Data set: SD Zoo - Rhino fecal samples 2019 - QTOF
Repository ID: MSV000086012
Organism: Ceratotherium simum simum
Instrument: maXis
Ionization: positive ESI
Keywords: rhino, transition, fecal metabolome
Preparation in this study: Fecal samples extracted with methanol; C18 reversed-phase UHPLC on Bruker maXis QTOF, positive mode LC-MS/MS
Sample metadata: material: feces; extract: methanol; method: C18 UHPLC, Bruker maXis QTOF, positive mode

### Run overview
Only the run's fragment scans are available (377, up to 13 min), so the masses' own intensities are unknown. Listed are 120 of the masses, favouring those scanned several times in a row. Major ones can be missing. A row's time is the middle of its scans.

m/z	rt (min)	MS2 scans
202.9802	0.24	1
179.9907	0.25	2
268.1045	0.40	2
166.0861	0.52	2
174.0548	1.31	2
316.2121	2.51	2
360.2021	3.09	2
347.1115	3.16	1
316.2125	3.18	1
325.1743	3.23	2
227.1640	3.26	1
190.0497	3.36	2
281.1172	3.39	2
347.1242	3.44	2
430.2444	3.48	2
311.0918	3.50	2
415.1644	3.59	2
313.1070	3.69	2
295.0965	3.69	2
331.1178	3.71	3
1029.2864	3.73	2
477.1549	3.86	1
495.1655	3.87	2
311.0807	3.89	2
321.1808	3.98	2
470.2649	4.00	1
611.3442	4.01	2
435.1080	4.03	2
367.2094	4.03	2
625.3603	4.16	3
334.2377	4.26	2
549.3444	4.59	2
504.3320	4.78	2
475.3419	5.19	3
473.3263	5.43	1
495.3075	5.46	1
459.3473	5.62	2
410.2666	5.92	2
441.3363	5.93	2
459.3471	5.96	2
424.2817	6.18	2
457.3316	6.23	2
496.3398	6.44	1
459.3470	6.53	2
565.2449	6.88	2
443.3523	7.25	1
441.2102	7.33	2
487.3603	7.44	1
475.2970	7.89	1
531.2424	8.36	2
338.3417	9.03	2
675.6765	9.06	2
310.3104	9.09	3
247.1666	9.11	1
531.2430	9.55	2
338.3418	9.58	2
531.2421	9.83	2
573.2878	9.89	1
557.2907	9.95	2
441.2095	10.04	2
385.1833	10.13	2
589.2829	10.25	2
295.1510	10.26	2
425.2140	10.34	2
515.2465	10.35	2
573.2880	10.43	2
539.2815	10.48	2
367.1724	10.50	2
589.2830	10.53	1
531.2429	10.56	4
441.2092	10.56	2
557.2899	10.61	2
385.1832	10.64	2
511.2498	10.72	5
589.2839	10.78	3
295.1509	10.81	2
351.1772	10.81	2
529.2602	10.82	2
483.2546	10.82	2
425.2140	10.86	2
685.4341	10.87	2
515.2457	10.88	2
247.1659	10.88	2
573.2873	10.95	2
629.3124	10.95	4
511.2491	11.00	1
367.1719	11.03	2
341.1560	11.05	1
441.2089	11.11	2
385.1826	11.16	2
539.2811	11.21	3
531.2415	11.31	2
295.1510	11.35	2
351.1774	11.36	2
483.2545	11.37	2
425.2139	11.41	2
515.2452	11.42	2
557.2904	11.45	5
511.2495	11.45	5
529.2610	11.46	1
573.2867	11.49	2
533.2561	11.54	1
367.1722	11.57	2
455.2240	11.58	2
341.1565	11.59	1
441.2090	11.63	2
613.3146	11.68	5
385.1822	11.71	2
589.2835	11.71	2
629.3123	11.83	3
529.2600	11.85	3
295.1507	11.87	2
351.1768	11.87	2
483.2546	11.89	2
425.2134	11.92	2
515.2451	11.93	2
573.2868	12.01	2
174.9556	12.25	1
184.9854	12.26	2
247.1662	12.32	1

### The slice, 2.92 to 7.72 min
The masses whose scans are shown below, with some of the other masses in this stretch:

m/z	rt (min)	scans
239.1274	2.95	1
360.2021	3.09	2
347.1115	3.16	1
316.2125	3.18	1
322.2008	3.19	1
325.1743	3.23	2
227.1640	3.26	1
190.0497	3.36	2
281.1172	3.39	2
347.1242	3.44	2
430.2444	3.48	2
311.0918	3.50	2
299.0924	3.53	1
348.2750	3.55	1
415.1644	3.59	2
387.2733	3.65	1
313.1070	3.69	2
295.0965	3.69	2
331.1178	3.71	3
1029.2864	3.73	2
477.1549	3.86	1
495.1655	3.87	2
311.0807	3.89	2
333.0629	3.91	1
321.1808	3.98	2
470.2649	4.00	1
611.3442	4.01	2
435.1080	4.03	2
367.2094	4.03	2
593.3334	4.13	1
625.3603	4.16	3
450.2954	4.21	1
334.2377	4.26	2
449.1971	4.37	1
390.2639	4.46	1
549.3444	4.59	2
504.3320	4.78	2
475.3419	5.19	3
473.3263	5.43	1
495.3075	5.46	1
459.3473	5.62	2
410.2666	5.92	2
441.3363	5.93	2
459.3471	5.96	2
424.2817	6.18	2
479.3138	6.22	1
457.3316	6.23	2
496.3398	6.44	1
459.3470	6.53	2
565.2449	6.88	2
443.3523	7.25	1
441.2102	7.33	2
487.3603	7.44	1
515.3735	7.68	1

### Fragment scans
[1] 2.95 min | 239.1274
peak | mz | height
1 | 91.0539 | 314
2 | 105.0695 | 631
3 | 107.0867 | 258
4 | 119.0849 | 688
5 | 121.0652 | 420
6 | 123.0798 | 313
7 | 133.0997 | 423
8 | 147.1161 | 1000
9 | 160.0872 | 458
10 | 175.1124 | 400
Ion C13H19O4+, likely [M+H]+ of C13H18O4; structure open. Estimated probability 0.97.
Assigned peaks:
- 175.1124 C12H15O+ (loss of CH2O2 + H2O)
- 147.1161 C11H15+ (loss of C2H4O4)
- 123.0798 C8H11O+
- 119.0849 C9H11+
- 107.0867 C8H11+
- 105.0695 C8H9+
- 91.0539 C7H7+

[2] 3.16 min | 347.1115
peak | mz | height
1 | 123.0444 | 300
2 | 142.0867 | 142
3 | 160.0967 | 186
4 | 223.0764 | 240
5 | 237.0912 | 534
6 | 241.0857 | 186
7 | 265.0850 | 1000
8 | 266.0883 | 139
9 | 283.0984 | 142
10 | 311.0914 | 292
Ion formula probably C18H19O7+. Estimated probability 0.50.
Assigned peaks:
- 311.0914 C18H15O5+ (loss of 2 H2O)
- 283.0984 C17H15O4+ (loss of CH2O2 + H2O)
- 265.0850 C17H13O3+
- 241.0857 C15H13O3+
- 237.0912 C16H13O2+
- 223.0764 C15H11O2+

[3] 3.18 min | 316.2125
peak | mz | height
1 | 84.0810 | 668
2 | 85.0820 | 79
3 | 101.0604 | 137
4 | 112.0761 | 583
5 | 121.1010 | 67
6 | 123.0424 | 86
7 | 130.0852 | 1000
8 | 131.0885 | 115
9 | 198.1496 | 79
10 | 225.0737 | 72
Ion C16H30NO5+, likely [M+H]+ of C16H29NO5; structure open. Estimated probability 0.71.
Assigned peaks:
- 198.1496 C11H20NO2+
- 130.0852 C6H12NO2+
- 121.1010 C9H13+
- 112.0761 C6H10NO+
- 101.0604 C5H9O2+
- 84.0810 C5H10N+

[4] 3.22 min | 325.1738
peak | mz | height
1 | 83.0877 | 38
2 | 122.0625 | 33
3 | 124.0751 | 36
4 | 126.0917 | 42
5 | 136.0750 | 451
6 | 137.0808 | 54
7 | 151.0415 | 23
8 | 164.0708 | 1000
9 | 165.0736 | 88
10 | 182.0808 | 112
Ion formula probably C16H25N2O5+. This scan alone may not settle the call. Estimated probability 0.65.
Assigned peaks:
- 182.0808 C9H12NO3+
- 164.0708 C9H10NO2+
- 136.0750 C8H10NO+
- 126.0917 C7H12NO+

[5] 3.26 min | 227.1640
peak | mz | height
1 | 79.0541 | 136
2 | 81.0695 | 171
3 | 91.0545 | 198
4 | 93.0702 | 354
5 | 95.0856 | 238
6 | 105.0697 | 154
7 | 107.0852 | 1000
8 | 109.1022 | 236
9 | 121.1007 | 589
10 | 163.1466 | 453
Ion C13H23O3+, likely [M+H]+ of C13H22O3; structure open. Estimated probability 0.78.
Assigned peaks:
- 121.1007 C9H13+
- 109.1022 C8H13+
- 107.0852 C8H11+
- 105.0697 C8H9+
- 95.0856 C7H11+
- 93.0702 C7H9+
- 91.0545 C7H7+
- 81.0695 C6H9+
- 79.0541 C6H7+

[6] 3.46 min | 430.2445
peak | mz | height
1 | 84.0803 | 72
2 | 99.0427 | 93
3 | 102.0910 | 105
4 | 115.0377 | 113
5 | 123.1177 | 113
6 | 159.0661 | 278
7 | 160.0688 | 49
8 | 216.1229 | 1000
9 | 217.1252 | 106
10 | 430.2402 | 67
[M+H]+ of C21H35NO8, probably COC(=O)CCC(=O)OCCN1C(C)(C)CC(OC(=O)CCC(=O)OC)CC1(C)C. Estimated probability 0.77. Class: Carboxylic acids and derivatives.
Assigned peaks:
- 430.2402 C21H36NO8+ precursor
- 216.1229 C10H18NO4+
- 159.0661 C7H11O4+ (*CCOC(=O)CCC(=O)OC)
- 123.1177 C9H15+
- 115.0377 C5H7O3+ (*C(=O)CCC(=O)OC)
- 102.0910 C5H12NO+
- 99.0427 C5H7O2+
- 84.0803 C5H10N+ tetrahydropyridinium (piperidine type)
Possible structures for C21H35NO8 [M+H]+ (probability):
- COC(=O)CCC(=O)OCCN1C(C)(C)CC(OC(=O)CCC(=O)OC)CC1(C)C, p=77%
- something else, p=23%

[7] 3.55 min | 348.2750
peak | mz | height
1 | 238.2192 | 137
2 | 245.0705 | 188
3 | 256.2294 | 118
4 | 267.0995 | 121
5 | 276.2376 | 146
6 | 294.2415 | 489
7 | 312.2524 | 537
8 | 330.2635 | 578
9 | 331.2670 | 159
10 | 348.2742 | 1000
Ion formula probably C18H38NO5+. Estimated probability 0.81.
Assigned peaks:
- 348.2742 C18H38NO5+ precursor
- 330.2635 C18H36NO4+ (loss of H2O)
- 312.2524 C18H34NO3+ (loss of 2 H2O)
- 294.2415 C18H32NO2+ (loss of 3 H2O)

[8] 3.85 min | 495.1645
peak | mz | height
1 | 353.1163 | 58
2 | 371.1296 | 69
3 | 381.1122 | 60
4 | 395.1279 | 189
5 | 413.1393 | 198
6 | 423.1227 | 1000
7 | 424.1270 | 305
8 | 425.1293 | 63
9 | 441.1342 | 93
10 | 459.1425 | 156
Ion formula probably C27H27O9+. Estimated probability 0.52.
Assigned peaks:
- 459.1425 C27H23O7+ (loss of 2 H2O)
- 441.1342 C27H21O6+ (loss of 3 H2O)
- 423.1227 C27H19O5+
- 413.1393 C26H21O5+
- 395.1279 C26H19O4+
- 381.1122 C25H17O4+
- 371.1296 C24H19O4+
- 353.1163 C24H17O3+

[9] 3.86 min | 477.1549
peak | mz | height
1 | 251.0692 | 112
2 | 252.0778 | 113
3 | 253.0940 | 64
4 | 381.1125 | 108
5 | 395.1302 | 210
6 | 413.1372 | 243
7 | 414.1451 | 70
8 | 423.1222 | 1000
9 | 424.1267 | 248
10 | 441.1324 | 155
Ion C27H25O8+, likely [M+H]+ of C27H24O8; structure open. Estimated probability 0.87.
Assigned peaks:
- 441.1324 C27H21O6+ (loss of 2 H2O)
- 423.1222 C27H19O5+ (loss of 3 H2O)
- 413.1372 C26H21O5+ (loss of CH2O2 + H2O)
- 395.1302 C26H19O4+
- 381.1125 C25H17O4+
- 251.0692 C16H11O3+

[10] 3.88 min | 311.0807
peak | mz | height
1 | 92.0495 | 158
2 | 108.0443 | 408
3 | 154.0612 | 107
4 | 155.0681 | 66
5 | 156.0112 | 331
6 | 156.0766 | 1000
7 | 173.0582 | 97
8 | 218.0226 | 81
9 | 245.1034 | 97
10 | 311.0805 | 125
[M+H]+ of C12H14N4O4S, probably Sulfadimethoxine, COc1cc(NS(=O)(=O)c2ccc(N)cc2)nc(OC)n1. Estimated probability 0.79.
Assigned peaks:
- 311.0805 C12H15N4O4S+ precursor
- 245.1034 C12H13N4O2+ (loss of H2O2S)
- 218.0226 C6H8N3O4S+ (*S(=O)(=O)Nc1cc(OC)nc(OC)n1)
- 156.0766 C6H10N3O2+ (*Nc1cc(OC)nc(OC)n1)
- 156.0112 C6H6NO2S+ (*S(=O)(=O)c1ccc(N)cc1)
- 154.0612 C6H8N3O2+ (*Nc1cc(OC)nc(OC)n1)
- 108.0443 C6H6NO+
- 92.0495 C6H6N+ (*c1ccc(N)cc1)
Possible structures for C12H14N4O4S [M+H]+ (probability):
- Sulfadimethoxine, COc1cc(NS(=O)(=O)c2ccc(N)cc2)nc(OC)n1, p=79%
- sulphamoprine, COc1cc(OC)nc(NS(=O)(=O)c2ccc(N)cc2)n1, p=9%
- Sulfadoxine, COc1ncnc(NS(=O)(=O)c2ccc(N)cc2)c1OC, p=5%
- something else, p=7%

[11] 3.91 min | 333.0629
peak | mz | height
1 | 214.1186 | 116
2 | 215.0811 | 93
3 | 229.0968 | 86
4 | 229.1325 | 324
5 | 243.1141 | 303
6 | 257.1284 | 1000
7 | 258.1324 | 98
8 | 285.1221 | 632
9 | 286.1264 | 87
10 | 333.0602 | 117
Appears at about the same time as scan 10, and the two masses fit one molecule, C12H14N4O4S, as [M+H]+ there and [M+Na]+ here. The ion is then C12H14N4NaO4S+.

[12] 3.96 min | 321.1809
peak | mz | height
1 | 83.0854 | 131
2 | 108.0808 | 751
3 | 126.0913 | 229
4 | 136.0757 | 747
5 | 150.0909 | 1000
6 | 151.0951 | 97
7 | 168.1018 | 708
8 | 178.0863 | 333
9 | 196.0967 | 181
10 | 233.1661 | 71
Ion C17H25N2O4+, likely [M+H]+ of C17H24N2O4; structure open. Estimated probability 0.89.
Assigned peaks:
- 233.1661 C14H21N2O+ (loss of C3H4O3)
- 196.0967 C10H14NO3+
- 178.0863 C10H12NO2+
- 168.1018 C9H14NO2+
- 150.0909 C9H12NO+
- 136.0757 C8H10NO+
- 126.0913 C7H12NO+
- 108.0808 C7H10N+
- 83.0854 C6H11+

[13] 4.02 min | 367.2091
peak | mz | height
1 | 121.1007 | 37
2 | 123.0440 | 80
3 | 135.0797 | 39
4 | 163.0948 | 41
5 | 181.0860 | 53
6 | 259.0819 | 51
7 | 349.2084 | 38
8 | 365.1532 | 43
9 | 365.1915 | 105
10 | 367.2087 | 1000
Ion formula probably C18H32NaO6+. This scan alone may not settle the call.

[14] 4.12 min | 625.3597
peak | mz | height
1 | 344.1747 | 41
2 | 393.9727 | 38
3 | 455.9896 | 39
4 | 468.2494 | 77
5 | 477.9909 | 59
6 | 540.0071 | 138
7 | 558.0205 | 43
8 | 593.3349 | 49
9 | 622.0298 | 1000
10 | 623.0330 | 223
Ion formula C34H49N4O7+; adduct and structure open. This scan alone may not settle the call. Much of the strong signal is not assigned to this ion.

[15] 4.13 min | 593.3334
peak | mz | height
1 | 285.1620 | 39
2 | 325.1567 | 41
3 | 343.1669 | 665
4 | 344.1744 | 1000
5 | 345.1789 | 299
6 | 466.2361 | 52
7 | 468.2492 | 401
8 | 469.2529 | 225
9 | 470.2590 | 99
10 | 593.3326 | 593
Ion C33H45N4O6+, likely [M+H]+ of C33H44N4O6; structure open. Estimated probability 0.87. Class: Tetrapyrroles and derivatives.
Assigned peaks:
- 344.1744 C22H22N3O+
Possible structures for C33H44N4O6 [M+H]+ (probability):
- CCC1=C(C)C(=O)NC1CC1=NC(=Cc2[nH]c(CC3NC(=O)C(CC)C3C)c(C)c2CCC(=O)O)C(CCC(=O)O)=C1C (in silico), p=12%
- CCC=C(C)C(Cc1[nH]c(C=C2N=C(CC3NC(=O)C(C)=C3CC)C(C)=C2CCC(=O)O)c(CCC(=O)O)c1C)NC=O, p=4%
- something else, p=84%

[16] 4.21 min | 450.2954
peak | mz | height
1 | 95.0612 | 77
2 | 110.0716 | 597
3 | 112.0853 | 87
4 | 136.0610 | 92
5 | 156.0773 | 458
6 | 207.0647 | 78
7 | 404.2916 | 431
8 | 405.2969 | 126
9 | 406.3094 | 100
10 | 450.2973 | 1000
Ion C24H40N3O5+, likely [M+H]+ of C24H39N3O5; structure open. This scan alone may not settle the call. Estimated probability 0.74.
Assigned peaks:
- 450.2973 C24H40N3O5+ precursor
- 404.2916 C23H38N3O3+ (loss of CH2O2)
- 207.0647 C11H11O4+
- 156.0773 C6H10N3O2+
- 136.0610 C4H10NO4+
- 110.0716 C5H8N3+
- 95.0612 C5H7N2+

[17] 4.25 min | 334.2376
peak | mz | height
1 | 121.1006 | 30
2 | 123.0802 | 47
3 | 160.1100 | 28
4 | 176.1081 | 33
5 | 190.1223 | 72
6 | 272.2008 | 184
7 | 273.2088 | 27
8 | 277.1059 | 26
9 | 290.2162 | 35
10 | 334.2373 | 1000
Ion formula probably C20H32NO3+. Estimated probability 0.82.
Assigned peaks:
- 334.2373 C20H32NO3+ precursor
- 272.2008 C18H26NO+ (loss of C2H6O2)
- 190.1223 C12H16NO+
- 176.1081 C11H14NO+
- 123.0802 C8H11O+
- 121.1006 C9H13+
Possible structures for C20H31NO3 [M+H]+ (probability):
- COc1c(C=NCC2OCCO2)cc(C(C)(C)C)cc1C(C)(C)C, p=10%
- COCOC(Cc1cc(C2CC2)ccn1)(C(C)=O)C(C)CC(C)C, p=4%
- something else, p=86%

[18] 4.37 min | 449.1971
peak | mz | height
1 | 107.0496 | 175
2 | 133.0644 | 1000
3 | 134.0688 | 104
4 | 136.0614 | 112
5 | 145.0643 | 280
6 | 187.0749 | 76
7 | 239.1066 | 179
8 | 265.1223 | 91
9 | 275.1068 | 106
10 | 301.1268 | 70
Ion C27H29O6+, likely [M+H]+ of C27H28O6; structure open. Estimated probability 0.86.
Assigned peaks:
- 275.1068 C19H15O2+
- 265.1223 C18H17O2+
- 239.1066 C16H15O2+
- 187.0749 C12H11O2+
- 145.0643 C10H9O+
- 133.0644 C9H9O+
- 107.0496 C7H7O+

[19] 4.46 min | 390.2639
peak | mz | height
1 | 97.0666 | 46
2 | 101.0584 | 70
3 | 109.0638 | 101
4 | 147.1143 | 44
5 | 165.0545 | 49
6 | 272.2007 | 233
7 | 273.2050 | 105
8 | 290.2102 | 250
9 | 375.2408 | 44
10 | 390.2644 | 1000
Ion C23H36NO4+, likely [M+H]+ of C23H35NO4; structure open. Estimated probability 0.74.
Assigned peaks:
- 390.2644 C23H36NO4+ precursor
- 290.2102 C18H28NO2+
- 272.2007 C18H26NO+
- 165.0545 C9H9O3+
- 109.0638 C7H9O+
- 101.0584 C5H9O2+

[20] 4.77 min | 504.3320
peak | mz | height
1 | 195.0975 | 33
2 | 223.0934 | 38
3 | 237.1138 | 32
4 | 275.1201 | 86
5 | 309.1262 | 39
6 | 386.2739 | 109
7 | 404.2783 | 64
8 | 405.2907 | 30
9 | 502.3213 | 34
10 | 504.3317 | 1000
Ion formula probably C27H47NNaO6+. This scan alone may not settle the call. Estimated probability 0.70.
Assigned peaks:
- 504.3317 C27H47NNaO6+ precursor
- 223.0934 C10H16NaO4+

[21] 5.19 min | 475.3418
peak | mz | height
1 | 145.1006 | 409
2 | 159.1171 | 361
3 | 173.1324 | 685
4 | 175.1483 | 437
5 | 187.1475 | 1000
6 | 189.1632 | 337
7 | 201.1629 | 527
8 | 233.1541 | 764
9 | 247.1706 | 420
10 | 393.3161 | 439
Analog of ilexgeninA (CC1CCC2(C(=O)O)CCC3(C)C(=CCC4C5(C)CCC(O)C(C)(C(=O)O)C5CCC43C)C2C1(C)O); mass difference -27.9949, -CO. Ion C29H47O5+, neutral C29H46O5. The formula is firmer than the structure.
Assigned peaks:
- 393.3161 C28H41O+
- 247.1706 C16H23O2+
- 201.1629 C15H21+
- 189.1632 C14H21+
- 187.1475 C14H19+
- 175.1483 C13H19+
- 173.1324 C13H17+
- 159.1171 C12H15+
- 145.1006 C11H13+

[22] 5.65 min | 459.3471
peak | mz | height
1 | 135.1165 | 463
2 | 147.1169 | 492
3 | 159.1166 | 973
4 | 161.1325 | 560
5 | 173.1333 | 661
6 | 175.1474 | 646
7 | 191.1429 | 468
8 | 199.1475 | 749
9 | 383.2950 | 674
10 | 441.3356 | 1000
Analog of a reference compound (CC1CCC2(C(=O)O)CCC3(C)C(=CCC4C5(C)C(O)C(O)C(O)C(C)(C)C5CCC43C)C2C1(C)O); mass difference -46.0055, -CH2O2. Ion C29H47O4+, neutral C29H46O4. The scaffold is a hypothesis.
Assigned peaks:
- 441.3356 C29H45O3+ (loss of H2O)
- 199.1475 C15H19+
- 191.1429 C13H19O+
- 175.1474 C13H19+
- 173.1333 C13H17+
- 161.1325 C12H17+
- 159.1166 C12H15+
- 147.1169 C11H15+
- 135.1165 C10H15+

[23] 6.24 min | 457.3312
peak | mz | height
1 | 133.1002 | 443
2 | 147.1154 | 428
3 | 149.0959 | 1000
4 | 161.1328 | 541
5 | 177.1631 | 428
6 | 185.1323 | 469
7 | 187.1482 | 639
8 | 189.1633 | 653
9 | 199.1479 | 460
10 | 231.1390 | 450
Ion C29H45O4+, likely [M+H]+ of C29H44O4; structure open. Estimated probability 0.84.
Assigned peaks:
- 231.1390 C15H19O2+
- 199.1479 C15H19+
- 189.1633 C14H21+
- 187.1482 C14H19+
- 185.1323 C14H17+
- 177.1631 C13H21+
- 161.1328 C12H17+
- 149.0959 C10H13O+
- 147.1154 C11H15+
- 133.1002 C10H13+
Possible structures for C29H44O4 [M+H]+ (probability):
- 30-Norhederagenin, C=C1CCC2(C(=O)O)CCC3(C)C(=CCC4C5(C)CCC(O)C(C)(CO)C5CCC43C)C2C1, p=11%
- CC(C)=CCCC1=C2C(CC3(C)C2CC(O)C2C4(C)CCC(O)C(C)C4CCC23C)OC1=O, p=4%
- something else, p=85%

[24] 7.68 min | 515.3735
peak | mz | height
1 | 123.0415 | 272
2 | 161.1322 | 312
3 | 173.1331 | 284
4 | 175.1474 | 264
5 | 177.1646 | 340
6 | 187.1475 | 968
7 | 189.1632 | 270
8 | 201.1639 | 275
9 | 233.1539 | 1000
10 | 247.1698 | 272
Ion C32H51O5+, likely [M+H]+ of C32H50O5; structure open. Estimated probability 0.90.
Assigned peaks:
- 247.1698 C16H23O2+
- 233.1539 C15H21O2+
- 201.1639 C15H21+
- 189.1632 C14H21+
- 187.1475 C14H19+
- 177.1646 C13H21+
- 175.1474 C13H19+
- 173.1331 C13H17+
- 161.1322 C12H17+
Possible structures for C32H50O5 [M+H]+ (probability):
- COC(=O)C12CCC(C)C(C)C1C1=CCC3C4(C)CC(O)C5OCOCC5(C)C4CCC3(C)C1(C)CC2, p=4%
- COC(=O)C12CCC(C)C(C)C1C1=CCC3C4(C)CCC(O)C(C)(C(=O)OC)C4CCC3(C)C1(C)CC2, p=3%
- C=C(C)C1CCC2(C(=O)OC)CCC3(C)C(CCC4C5(C)C(C(=O)OC)C(O)C(C)(C)C5CCC43C)C12, p=3%
- something else, p=90%

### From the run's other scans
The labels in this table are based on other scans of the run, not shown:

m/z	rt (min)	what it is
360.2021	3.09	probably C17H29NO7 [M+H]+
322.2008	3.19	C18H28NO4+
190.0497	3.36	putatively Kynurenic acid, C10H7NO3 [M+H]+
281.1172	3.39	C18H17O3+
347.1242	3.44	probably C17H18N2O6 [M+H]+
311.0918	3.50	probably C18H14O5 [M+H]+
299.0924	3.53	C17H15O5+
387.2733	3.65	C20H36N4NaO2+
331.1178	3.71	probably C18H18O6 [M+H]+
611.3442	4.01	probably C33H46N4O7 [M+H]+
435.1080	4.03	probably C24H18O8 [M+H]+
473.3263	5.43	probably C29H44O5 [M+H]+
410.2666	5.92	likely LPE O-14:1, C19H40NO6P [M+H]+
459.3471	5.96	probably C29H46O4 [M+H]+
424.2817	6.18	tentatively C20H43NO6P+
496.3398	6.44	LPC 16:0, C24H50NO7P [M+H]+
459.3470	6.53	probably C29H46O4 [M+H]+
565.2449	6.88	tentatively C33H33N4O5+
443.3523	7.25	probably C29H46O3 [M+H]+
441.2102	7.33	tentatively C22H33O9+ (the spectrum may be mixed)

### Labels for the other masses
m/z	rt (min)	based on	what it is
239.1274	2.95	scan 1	probably C13H18O4 [M+H]+
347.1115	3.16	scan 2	tentatively C18H19O7+
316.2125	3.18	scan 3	probably C16H29NO5 [M+H]+
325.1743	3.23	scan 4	tentatively C16H25N2O5+
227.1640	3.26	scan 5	probably C13H22O3 [M+H]+
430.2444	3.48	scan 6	likely COC(=O)CCC(=O)OCCN1C(C)(C)CC(OC(=O)CCC(=O)OC)CC1(C)C, C21H35NO8 [M+H]+, usually a lab contaminant
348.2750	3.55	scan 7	tentatively C18H38NO5+
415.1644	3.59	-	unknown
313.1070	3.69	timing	probably [M+H-H2O]+ of the molecule that gives 331.1178 (C18H18O6)
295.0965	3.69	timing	probably [M+H-2H2O]+ of the molecule that gives 331.1178 (C18H18O6)
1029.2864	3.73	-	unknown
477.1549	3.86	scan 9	probably C27H24O8 [M+H]+
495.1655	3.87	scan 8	tentatively C27H27O9+
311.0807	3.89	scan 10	likely Sulfadimethoxine, C12H14N4O4S [M+H]+, often an added standard
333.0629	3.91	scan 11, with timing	probably [M+Na]+ of the molecule that gives 311.0807 (likely Sulfadimethoxine), often an added standard
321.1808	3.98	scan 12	probably C17H24N2O4 [M+H]+
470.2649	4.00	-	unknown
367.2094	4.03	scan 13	tentatively C18H32NaO6+
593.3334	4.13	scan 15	probably C33H44N4O6 [M+H]+
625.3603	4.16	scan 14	probably C34H49N4O7+ (the spectrum may be mixed)
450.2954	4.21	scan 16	probably C24H39N3O5 [M+H]+
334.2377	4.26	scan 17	tentatively C20H32NO3+
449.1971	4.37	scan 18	probably C27H28O6 [M+H]+
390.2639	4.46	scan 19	probably C23H35NO4 [M+H]+
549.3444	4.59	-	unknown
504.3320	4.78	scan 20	tentatively C27H47NNaO6+
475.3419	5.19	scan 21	C29H47O5+
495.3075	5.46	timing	probably [M+Na]+ of the molecule that gives 473.3263 (C29H44O5)
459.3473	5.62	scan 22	C29H47O4+
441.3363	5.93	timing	probably [M+H-H2O]+ of the molecule that gives 459.3471 (C29H46O4)
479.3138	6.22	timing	probably [M+Na]+ of the molecule that gives 457.3316 (C29H44O4)
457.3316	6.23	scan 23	probably C29H44O4 [M+H]+
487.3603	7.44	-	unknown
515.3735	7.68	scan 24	probably C32H50O5 [M+H]+

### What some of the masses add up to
- At 3.71 min, 3 masses probably come from one molecule, C18H18O6: 331.1178 [M+H]+, 313.1070 [M+H-H2O]+ and 295.0965 [M+H-2H2O]+.
- At 3.89 min, 2 masses probably come from one molecule, likely Sulfadimethoxine (C12H14N4O4S), often an added standard: 311.0807 [M+H]+ and 333.0629 [M+Na]+.
- At 5.43 min, 2 masses probably come from one molecule, C29H44O5: 473.3263 [M+H]+ and 495.3075 [M+Na]+.
- At 5.96 min, 2 masses probably come from one molecule, C29H46O4: 459.3471 [M+H]+ and 441.3363 [M+H-H2O]+.
- At 6.23 min, 2 masses probably come from one molecule, C29H44O4: 457.3316 [M+H]+ and 479.3138 [M+Na]+.